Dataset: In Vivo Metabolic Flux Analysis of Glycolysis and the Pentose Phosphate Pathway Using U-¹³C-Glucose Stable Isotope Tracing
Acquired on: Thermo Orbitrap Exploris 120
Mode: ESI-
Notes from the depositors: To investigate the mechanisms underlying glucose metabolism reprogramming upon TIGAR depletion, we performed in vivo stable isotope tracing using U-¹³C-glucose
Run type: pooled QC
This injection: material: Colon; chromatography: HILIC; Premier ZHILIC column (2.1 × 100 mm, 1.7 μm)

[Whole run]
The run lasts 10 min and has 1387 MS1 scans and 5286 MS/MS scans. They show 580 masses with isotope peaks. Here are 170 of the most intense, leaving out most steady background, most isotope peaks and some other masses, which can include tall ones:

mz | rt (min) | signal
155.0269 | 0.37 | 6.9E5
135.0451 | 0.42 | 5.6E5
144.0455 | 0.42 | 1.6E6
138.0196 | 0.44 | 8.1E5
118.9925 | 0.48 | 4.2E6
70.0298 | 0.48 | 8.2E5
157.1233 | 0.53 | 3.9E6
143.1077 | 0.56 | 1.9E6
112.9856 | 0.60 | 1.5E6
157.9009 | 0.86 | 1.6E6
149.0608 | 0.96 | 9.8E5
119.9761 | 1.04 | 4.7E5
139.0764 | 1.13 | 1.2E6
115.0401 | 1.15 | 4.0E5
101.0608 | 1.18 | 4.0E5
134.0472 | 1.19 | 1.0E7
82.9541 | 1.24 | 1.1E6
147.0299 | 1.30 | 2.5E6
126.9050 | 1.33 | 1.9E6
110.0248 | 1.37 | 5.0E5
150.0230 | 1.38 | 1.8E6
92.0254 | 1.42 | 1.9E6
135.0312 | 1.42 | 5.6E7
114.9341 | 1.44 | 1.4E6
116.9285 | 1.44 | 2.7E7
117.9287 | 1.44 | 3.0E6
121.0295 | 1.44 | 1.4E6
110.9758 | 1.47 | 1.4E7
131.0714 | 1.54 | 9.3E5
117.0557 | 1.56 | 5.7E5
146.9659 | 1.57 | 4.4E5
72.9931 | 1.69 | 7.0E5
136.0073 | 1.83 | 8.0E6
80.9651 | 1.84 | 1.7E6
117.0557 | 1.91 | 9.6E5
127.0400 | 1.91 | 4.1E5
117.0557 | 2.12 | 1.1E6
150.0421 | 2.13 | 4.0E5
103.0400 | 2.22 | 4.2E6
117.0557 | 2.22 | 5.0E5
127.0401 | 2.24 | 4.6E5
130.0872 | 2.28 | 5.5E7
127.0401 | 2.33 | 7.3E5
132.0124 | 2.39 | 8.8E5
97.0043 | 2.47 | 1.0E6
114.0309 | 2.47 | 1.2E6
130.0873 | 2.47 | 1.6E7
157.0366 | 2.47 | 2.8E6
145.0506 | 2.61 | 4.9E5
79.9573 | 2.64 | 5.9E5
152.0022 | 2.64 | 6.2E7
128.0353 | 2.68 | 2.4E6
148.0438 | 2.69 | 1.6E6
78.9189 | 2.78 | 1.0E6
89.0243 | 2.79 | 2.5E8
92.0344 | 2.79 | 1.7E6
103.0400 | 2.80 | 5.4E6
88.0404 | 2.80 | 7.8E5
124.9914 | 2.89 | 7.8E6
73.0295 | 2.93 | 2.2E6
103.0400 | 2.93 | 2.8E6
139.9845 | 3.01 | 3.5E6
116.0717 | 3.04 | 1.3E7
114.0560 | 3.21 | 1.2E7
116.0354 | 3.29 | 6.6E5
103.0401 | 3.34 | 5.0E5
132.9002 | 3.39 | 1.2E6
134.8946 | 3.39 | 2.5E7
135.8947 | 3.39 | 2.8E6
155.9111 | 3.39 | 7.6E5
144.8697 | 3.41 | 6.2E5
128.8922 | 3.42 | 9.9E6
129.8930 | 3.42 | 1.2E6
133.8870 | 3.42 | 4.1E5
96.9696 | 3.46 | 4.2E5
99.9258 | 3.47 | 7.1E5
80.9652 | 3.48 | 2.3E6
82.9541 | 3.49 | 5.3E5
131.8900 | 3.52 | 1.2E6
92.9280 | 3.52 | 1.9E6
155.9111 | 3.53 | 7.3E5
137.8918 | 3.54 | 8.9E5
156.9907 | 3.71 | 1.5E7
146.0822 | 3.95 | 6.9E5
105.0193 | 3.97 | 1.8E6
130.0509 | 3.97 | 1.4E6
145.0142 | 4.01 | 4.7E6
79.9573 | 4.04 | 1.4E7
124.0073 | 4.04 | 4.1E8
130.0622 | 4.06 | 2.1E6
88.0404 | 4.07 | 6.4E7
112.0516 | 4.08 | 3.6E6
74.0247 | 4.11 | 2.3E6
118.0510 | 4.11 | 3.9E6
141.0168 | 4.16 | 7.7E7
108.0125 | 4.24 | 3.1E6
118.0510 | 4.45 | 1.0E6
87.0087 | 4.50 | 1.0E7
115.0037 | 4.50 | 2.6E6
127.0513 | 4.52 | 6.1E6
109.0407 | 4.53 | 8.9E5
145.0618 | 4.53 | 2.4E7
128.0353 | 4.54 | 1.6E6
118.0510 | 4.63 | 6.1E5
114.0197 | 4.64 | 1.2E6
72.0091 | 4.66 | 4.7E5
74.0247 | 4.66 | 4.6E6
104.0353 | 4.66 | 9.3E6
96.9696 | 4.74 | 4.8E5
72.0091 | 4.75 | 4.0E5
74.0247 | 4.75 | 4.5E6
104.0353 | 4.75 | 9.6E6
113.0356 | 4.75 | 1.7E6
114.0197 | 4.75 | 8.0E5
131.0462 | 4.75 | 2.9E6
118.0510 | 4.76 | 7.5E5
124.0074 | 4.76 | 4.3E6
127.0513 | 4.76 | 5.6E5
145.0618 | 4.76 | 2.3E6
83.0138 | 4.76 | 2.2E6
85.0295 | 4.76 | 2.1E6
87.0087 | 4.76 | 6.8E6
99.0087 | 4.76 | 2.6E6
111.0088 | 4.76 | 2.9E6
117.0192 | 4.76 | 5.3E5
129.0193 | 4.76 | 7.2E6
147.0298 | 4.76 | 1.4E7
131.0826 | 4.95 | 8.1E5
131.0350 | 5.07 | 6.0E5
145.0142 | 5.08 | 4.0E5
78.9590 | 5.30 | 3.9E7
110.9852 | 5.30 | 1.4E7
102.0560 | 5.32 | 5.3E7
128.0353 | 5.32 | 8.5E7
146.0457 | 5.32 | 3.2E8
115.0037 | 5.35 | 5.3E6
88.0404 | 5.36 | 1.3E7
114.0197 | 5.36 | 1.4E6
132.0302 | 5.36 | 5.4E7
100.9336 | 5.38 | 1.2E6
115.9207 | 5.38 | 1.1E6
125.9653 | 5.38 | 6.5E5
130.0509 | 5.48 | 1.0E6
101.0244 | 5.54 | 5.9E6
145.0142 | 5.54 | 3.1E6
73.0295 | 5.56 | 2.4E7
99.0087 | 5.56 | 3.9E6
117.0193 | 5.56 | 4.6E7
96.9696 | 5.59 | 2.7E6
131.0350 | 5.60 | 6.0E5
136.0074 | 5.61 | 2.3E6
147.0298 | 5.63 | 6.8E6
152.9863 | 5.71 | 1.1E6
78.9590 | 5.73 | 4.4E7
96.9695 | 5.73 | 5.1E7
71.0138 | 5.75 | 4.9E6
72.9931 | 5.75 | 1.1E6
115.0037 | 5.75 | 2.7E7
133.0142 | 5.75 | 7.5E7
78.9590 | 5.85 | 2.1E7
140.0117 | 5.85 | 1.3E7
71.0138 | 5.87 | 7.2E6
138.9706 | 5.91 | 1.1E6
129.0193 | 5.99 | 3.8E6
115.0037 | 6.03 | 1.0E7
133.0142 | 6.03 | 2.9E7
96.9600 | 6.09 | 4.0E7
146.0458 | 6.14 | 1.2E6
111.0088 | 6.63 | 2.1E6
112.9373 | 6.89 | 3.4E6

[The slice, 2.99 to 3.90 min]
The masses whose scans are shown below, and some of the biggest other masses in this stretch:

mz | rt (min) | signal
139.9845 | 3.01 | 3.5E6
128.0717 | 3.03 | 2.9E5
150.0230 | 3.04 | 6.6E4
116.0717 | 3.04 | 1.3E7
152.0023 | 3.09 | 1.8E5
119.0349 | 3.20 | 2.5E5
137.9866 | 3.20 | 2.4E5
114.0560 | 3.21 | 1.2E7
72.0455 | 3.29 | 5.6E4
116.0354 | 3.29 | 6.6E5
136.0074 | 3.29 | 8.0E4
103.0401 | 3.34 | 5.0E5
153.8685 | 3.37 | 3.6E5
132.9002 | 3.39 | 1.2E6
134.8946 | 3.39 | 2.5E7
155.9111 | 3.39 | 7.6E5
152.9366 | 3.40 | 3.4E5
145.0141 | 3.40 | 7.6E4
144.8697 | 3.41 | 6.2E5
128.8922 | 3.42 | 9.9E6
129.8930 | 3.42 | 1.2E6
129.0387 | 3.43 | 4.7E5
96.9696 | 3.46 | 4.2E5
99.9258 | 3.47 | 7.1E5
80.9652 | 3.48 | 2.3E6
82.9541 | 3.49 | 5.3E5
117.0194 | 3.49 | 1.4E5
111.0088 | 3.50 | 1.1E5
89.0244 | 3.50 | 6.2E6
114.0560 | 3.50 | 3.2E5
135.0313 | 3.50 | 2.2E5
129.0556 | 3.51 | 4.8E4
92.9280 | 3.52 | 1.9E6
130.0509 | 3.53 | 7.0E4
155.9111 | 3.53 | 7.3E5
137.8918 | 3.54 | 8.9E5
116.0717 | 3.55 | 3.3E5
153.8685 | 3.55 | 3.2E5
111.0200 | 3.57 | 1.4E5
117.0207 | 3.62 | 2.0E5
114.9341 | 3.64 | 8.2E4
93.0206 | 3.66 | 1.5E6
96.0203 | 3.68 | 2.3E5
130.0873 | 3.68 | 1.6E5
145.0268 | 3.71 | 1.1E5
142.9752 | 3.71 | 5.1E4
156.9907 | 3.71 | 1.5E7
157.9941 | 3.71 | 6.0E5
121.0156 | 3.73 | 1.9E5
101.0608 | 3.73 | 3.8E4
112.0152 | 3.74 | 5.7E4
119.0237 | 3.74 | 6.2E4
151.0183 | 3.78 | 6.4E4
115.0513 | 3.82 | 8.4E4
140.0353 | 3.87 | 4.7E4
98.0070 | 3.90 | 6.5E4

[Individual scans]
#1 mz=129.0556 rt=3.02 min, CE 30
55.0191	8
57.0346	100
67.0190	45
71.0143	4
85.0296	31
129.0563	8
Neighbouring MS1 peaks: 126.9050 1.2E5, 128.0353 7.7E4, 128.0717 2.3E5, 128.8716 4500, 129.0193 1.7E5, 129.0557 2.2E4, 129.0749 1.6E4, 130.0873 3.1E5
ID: Ion formula C6H9O3-; adduct and structure open. Confidence 1.00.
Annotated peaks: 129.0563: C6H9O3- precursor | 85.0296: C4H5O2- | 67.0190: C4H3O- | 57.0346: C3H5O- | 55.0191: C3H3O-

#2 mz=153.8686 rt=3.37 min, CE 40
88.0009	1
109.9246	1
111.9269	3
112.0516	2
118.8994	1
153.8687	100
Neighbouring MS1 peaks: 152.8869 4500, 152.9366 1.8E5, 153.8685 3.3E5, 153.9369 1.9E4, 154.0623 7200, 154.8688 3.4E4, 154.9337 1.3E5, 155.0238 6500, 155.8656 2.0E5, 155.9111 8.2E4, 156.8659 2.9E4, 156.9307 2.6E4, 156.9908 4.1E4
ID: Likely inorganic or metal-containing ion. Confidence 0.65.

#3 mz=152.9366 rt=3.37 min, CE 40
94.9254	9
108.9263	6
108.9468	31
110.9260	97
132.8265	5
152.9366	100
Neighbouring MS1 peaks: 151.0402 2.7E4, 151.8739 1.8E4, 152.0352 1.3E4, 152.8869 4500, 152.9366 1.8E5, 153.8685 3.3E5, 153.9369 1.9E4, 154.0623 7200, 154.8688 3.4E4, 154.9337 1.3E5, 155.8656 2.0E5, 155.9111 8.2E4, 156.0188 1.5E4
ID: Likely inorganic or metal-containing ion. Confidence 0.80.

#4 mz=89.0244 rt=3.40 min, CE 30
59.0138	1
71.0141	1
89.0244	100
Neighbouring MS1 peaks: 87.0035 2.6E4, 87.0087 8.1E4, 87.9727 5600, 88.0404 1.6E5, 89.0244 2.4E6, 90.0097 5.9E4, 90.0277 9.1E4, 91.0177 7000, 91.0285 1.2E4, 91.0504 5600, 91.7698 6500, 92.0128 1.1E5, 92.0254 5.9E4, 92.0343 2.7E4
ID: Tentatively Glyceraldehyde, O=CC(O)CO or a related isomer (C3H6O3, [M-H]-). Confidence 0.53.
Annotated peaks: 89.0244: C3H5O3- precursor | 71.0141: C3H3O2- | 59.0138: C2H3O2-

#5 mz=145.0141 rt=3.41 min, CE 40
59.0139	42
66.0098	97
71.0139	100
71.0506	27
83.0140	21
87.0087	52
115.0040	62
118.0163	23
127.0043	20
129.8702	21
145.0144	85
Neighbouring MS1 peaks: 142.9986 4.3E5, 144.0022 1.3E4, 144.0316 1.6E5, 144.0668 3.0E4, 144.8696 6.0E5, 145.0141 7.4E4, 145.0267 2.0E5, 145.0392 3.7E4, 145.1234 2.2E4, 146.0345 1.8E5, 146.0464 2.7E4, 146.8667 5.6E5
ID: Ion formula C5H5O5-; adduct and structure open. Confidence 0.92.
Annotated peaks: 145.0144: C5H5O5- precursor | 127.0043: C5H3O4- | 115.0040: C4H3O4- | 87.0087: C3H3O3- | 83.0140: C4H3O2- | 71.0139: C3H3O2- | 59.0139: C2H3O2-

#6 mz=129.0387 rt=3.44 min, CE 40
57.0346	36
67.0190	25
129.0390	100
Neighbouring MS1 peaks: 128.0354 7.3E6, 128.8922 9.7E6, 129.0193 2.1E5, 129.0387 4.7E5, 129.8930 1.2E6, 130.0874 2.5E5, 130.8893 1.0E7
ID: Best ion formula, uncertain: C5H6NO3-. What was isolated is the M+1 isotope of that ion. Confidence 0.86. The spectrum may be mixed.

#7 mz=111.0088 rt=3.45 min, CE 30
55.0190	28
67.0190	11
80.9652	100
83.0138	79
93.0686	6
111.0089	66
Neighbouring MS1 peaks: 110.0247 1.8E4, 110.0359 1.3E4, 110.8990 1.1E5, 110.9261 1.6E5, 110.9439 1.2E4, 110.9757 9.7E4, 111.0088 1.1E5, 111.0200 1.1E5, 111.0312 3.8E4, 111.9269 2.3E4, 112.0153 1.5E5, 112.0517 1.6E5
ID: Ion C5H3O3-, likely [M-H]- of C5H4O3; structure open. Confidence 0.98. The spectrum may be mixed.
Annotated peaks: 111.0089: C5H3O3- precursor | 83.0138: C4H3O2- | 67.0190: C4H3O- | 55.0190: C3H3O-

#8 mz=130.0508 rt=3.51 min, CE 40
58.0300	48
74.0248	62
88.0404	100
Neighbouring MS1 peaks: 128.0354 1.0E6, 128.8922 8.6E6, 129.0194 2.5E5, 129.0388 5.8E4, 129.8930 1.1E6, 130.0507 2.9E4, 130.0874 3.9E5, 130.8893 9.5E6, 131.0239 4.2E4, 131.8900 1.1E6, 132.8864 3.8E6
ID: Ion formula C5H8NO3-; adduct and structure open. Confidence 1.00.
Annotated peaks: 88.0404: C3H6NO2- | 74.0248: C2H4NO2- | 58.0300: C2H4NO-

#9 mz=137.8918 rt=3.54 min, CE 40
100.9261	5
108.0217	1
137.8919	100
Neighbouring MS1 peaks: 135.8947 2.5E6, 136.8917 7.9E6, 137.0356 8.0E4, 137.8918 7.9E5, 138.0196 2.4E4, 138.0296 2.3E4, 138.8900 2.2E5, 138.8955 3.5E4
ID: Likely inorganic or metal-containing ion. Confidence 0.80.

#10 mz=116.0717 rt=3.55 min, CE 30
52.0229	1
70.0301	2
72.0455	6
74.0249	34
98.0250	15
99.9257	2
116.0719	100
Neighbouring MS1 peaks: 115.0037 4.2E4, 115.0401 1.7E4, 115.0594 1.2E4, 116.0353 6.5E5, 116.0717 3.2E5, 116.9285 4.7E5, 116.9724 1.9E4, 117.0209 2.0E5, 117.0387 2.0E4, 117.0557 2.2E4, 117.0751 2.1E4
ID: Ion C5H10NO2-, likely [M-H]- of C5H11NO2; structure open. Confidence 0.97.
Annotated peaks: 116.0719: C5H10NO2- precursor | 74.0249: C2H4NO2- | 72.0455: C3H6NO- | 70.0301: C3H4NO-

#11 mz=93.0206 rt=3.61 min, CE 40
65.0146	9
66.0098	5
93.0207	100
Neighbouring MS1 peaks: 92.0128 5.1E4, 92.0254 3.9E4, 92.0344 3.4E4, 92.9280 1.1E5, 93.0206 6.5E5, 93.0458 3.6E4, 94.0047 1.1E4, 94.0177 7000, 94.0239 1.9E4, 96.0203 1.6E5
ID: Ion C3HN4-, likely [M-H]- of C3H2N4; structure open.

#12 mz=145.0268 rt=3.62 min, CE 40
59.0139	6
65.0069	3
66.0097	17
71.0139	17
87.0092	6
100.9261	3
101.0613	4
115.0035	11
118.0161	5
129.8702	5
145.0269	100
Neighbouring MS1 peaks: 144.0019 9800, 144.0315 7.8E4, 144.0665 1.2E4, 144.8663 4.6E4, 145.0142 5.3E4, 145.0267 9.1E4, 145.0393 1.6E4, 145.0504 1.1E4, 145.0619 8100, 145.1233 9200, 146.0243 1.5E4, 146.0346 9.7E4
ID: Ion C5HN6-, likely [M-H]- of C5H2N6; structure open. The spectrum may be mixed.

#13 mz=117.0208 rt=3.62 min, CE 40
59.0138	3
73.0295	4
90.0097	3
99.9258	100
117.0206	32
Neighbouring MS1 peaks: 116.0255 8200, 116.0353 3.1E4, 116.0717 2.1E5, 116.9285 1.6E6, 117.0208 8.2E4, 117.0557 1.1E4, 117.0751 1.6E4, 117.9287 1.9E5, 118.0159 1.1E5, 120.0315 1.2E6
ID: Likely inorganic or metal-containing ion. Confidence 0.80. The spectrum may be mixed.

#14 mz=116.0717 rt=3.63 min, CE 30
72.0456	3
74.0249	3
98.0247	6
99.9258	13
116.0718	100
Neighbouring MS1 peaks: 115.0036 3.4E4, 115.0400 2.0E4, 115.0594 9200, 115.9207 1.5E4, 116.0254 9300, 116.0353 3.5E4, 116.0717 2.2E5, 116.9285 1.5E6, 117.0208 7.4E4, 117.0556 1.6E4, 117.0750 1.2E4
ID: Ion C5H10NO2-, likely [M-H]- of C5H11NO2; structure open.

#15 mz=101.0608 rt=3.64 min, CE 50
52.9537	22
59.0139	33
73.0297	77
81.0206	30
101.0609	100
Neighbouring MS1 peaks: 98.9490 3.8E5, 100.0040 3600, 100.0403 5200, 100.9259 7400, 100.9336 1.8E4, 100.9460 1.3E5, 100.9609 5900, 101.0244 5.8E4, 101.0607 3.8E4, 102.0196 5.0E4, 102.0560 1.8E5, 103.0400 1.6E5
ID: Ion C5H9O2-, likely [M-H]- of C5H10O2; structure open. Confidence 0.89. The spectrum may be mixed.
Annotated peaks: 101.0609: C5H9O2- precursor | 73.0297: C3H5O2- | 59.0139: C2H3O2-
Possible structures for C5H10O2 [M-H]- (probability): 2-methylcyclobutane-1,1-diol, CC1CCC1(O)O, p=0.34 | Ethyl propionate, CCOC(=O)CC, p=0.07 | not listed, p=0.59

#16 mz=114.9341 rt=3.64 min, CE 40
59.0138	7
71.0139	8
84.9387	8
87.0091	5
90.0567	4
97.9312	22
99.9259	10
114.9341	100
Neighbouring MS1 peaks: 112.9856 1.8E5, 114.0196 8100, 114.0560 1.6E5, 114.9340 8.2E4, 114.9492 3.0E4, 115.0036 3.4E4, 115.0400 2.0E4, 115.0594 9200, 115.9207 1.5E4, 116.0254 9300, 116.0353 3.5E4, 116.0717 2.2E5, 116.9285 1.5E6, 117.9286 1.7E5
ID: Not annotated. The spectrum may be mixed.

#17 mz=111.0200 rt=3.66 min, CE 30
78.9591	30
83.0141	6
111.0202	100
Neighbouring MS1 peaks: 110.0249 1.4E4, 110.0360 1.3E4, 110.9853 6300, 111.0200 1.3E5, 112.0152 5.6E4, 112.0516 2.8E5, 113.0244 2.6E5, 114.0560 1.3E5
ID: Best ion formula, uncertain: C4H3N2O2-.

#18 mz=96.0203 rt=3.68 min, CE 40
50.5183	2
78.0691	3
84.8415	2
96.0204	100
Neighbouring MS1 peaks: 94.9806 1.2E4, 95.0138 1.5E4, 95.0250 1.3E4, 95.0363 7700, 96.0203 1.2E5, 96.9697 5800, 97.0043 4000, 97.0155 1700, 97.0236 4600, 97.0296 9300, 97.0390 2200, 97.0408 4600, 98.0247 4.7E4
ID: Best ion formula, uncertain: C3H2N3O-. A better scan would help confirm this.

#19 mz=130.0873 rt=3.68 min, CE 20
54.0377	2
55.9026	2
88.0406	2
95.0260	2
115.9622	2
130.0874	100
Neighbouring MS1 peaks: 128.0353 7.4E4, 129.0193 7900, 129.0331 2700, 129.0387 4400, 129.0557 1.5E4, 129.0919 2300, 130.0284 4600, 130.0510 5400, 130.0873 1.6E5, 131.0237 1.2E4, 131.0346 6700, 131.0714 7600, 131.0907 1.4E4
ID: Ion formula C6H12NO2-; adduct and structure open.

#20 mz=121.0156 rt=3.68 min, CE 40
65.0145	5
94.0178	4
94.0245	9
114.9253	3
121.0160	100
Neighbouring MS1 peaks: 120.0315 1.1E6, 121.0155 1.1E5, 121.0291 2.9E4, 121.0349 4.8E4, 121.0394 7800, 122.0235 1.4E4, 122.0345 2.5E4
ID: Best ion formula, uncertain: C4HN4O-. A better scan would help confirm this.

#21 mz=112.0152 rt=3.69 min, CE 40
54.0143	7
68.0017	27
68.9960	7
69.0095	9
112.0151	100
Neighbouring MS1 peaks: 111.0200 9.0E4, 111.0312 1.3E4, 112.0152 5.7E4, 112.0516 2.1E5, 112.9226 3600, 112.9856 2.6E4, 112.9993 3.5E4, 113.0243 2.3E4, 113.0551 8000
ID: Ion C3H2N3O2-, likely [M-H]- of C3H3N3O2; structure open. Confidence 0.98.
Annotated peaks: 112.0151: C3H2N3O2- precursor | 69.0095: C2HN2O- | 68.0017: C2N2O-•

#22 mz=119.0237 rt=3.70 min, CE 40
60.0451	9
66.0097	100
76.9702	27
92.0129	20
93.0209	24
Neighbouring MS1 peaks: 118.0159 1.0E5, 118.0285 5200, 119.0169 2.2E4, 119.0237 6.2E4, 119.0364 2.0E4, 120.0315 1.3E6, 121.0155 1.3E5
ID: Precursor loses HCN to 92.0129.

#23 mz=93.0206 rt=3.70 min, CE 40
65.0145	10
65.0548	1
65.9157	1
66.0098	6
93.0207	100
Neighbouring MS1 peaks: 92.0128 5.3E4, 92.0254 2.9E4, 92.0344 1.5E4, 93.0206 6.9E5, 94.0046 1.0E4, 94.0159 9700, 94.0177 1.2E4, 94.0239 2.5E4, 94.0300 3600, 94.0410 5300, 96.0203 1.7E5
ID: Ion C3HN4-, likely [M-H]- of C3H2N4; structure open.

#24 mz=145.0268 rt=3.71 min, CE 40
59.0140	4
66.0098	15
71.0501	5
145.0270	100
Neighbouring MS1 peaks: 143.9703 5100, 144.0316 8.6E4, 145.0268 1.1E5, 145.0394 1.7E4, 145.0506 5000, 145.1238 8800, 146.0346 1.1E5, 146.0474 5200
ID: Best ion formula, uncertain: C5HN6-. A better scan would help confirm this.

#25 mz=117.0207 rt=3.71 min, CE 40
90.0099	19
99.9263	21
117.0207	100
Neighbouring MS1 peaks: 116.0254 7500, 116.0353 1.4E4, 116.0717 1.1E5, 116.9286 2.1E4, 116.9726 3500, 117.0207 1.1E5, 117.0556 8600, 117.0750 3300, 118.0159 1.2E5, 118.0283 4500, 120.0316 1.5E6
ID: Likely inorganic or metal-containing ion. A better scan would help confirm this. Confidence 0.78.

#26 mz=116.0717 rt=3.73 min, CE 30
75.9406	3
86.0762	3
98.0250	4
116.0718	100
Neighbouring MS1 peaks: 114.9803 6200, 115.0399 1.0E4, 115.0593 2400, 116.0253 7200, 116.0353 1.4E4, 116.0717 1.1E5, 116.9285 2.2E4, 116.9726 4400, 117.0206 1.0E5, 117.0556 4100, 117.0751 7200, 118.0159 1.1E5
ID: Best ion formula, uncertain: C5H10NO2-.

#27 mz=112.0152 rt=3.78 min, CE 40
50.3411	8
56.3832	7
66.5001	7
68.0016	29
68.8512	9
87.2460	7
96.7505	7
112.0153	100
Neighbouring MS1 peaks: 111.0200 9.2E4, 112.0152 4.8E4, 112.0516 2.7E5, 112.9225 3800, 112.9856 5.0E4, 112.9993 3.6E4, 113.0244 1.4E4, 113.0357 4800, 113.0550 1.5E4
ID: Ion formula C3H2N3O2-; adduct and structure open. A better scan would help confirm this. The spectrum may be mixed.

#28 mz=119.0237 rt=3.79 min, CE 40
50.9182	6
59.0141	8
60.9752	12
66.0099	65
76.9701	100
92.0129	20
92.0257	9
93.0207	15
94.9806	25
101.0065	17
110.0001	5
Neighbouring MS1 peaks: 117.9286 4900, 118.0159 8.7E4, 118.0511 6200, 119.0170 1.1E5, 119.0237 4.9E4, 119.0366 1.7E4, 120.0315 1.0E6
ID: Fragments with one fitting formula: 59.0141 C2H3O2-. The spectrum may be mixed.

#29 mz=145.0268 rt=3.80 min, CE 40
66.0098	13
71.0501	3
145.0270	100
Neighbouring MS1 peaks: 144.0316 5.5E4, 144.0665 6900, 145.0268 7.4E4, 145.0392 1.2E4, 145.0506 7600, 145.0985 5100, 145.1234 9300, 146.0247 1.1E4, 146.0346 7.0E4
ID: Best ion formula, uncertain: C5HN6-. A better scan would help confirm this.

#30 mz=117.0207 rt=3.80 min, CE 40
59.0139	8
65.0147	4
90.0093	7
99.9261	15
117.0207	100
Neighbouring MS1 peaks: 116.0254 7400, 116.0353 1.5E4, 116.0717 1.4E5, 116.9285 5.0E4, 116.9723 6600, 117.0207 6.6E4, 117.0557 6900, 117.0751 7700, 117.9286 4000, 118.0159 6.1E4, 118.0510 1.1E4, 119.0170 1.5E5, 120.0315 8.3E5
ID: Likely inorganic or metal-containing ion. A better scan would help confirm this. Confidence 0.78. The spectrum may be mixed.

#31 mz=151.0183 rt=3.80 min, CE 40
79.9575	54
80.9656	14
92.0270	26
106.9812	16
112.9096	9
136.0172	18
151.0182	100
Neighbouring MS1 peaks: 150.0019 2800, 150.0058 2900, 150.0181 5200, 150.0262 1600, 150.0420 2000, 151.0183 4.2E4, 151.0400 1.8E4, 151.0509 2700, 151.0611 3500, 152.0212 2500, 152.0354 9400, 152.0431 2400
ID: Ion C3H7N2O3S-, likely [M-H]- of C3H8N2O3S; structure open. Confidence 0.99. Likely class: Organic sulfonic acids and derivatives.
Annotated peaks: 151.0182: C3H7N2O3S- precursor | 106.9812: C2H3O3S- | 80.9656: HO3S-
Possible structures for C3H8N2O3S [M-H]- (probability): N=CNCCS(=O)(=O)O (in silico), p=0.10 | CN=NCCS(=O)(=O)O (in silico), p=0.07 | not listed, p=0.83

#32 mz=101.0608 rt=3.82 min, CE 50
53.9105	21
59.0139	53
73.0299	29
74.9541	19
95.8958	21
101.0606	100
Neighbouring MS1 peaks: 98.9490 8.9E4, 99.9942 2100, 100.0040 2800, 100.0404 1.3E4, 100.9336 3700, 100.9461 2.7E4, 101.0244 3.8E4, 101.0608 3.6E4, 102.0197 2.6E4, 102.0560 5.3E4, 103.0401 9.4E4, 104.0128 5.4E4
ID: Ion C5H9O2-, likely [M-H]- of C5H10O2; structure open. Confidence 0.73. The spectrum may be mixed.
Annotated peaks: 101.0606: C5H9O2- precursor | 73.0299: C3H5O2- | 59.0139: C2H3O2-
Possible structures for C5H10O2 [M-H]- (probability): 2-methylcyclobutane-1,1-diol, CC1CCC1(O)O, p=0.18 | not listed, p=0.82

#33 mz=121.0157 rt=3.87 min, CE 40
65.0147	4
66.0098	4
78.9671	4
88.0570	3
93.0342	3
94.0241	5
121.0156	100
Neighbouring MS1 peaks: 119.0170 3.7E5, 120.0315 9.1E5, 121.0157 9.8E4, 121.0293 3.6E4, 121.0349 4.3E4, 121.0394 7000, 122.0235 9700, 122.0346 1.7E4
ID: Best ion formula, uncertain: C4HN4O-. A better scan would help confirm this.

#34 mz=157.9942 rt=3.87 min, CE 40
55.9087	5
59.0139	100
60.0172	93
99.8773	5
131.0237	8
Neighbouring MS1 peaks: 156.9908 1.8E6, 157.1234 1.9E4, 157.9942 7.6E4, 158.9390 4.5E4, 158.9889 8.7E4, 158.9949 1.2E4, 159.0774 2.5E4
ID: Precursor loses H3PO4 to 60.0172.

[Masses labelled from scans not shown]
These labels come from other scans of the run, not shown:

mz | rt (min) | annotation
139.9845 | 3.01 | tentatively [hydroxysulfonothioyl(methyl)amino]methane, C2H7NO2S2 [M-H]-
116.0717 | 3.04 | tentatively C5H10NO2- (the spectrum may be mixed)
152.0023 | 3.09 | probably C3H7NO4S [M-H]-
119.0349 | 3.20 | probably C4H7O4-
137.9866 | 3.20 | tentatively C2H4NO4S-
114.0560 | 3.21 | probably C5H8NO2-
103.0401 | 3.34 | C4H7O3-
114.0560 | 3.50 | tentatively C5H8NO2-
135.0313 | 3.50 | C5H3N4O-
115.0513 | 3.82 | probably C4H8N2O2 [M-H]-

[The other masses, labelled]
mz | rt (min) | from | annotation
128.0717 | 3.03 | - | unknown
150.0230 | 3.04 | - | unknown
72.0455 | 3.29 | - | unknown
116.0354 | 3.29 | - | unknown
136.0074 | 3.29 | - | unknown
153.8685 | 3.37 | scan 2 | probably an inorganic or metal-containing ion
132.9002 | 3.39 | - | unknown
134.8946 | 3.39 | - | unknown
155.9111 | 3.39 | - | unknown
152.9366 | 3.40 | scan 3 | probably an inorganic or metal-containing ion
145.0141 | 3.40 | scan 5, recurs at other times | C5H5O5- (perhaps background, or a peak's tail)
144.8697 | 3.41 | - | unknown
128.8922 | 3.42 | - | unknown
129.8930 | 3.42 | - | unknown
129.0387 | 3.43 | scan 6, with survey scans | probably an isotope peak of 128.0354
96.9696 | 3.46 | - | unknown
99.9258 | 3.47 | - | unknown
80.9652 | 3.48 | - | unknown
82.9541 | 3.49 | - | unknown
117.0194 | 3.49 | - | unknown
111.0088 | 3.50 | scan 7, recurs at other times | probably C5H4O3 [M-H]- (the spectrum may be mixed) (perhaps background, or a peak's tail)
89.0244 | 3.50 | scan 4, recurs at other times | tentatively Glyceraldehyde or an isomer, C3H6O3 [M-H]- (perhaps background, or a peak's tail)
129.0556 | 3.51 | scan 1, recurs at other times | C6H9O3- (perhaps background, or a peak's tail)
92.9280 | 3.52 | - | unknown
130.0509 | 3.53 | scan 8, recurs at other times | C5H8NO3- (perhaps background, or a peak's tail)
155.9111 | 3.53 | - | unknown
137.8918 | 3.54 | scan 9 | probably an inorganic or metal-containing ion
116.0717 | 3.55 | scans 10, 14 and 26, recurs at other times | probably C5H11NO2 [M-H]- (perhaps background, or a peak's tail)
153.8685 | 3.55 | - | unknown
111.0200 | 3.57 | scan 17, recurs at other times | tentatively C4H3N2O2- (perhaps background, or a peak's tail)
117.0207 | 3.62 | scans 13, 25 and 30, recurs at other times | probably an inorganic or metal-containing ion (perhaps background, or a peak's tail)
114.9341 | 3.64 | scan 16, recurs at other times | unknown (perhaps background, or a peak's tail)
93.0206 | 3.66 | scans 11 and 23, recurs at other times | probably C3H2N4 [M-H]- (perhaps background, or a peak's tail)
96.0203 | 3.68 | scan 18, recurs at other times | tentatively C3H2N3O- (perhaps background, or a peak's tail)
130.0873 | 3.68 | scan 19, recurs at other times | probably C6H12NO2- (perhaps background, or a peak's tail)
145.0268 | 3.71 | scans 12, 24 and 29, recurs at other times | probably C5H2N6 [M-H]- (the spectrum may be mixed) (perhaps background, or a peak's tail)
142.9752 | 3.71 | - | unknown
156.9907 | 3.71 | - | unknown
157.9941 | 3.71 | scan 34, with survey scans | probably an isotope peak of 156.9907
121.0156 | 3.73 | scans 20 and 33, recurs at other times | tentatively C4HN4O- (perhaps background, or a peak's tail)
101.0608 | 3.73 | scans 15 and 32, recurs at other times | probably C5H10O2 [M-H]- (the spectrum may be mixed) (perhaps background, or a peak's tail)
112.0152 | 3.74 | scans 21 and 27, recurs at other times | probably C3H3N3O2 [M-H]- (perhaps background, or a peak's tail)
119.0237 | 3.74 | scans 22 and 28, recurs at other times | unknown (perhaps background, or a peak's tail)
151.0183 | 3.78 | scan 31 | probably C3H8N2O3S [M-H]-
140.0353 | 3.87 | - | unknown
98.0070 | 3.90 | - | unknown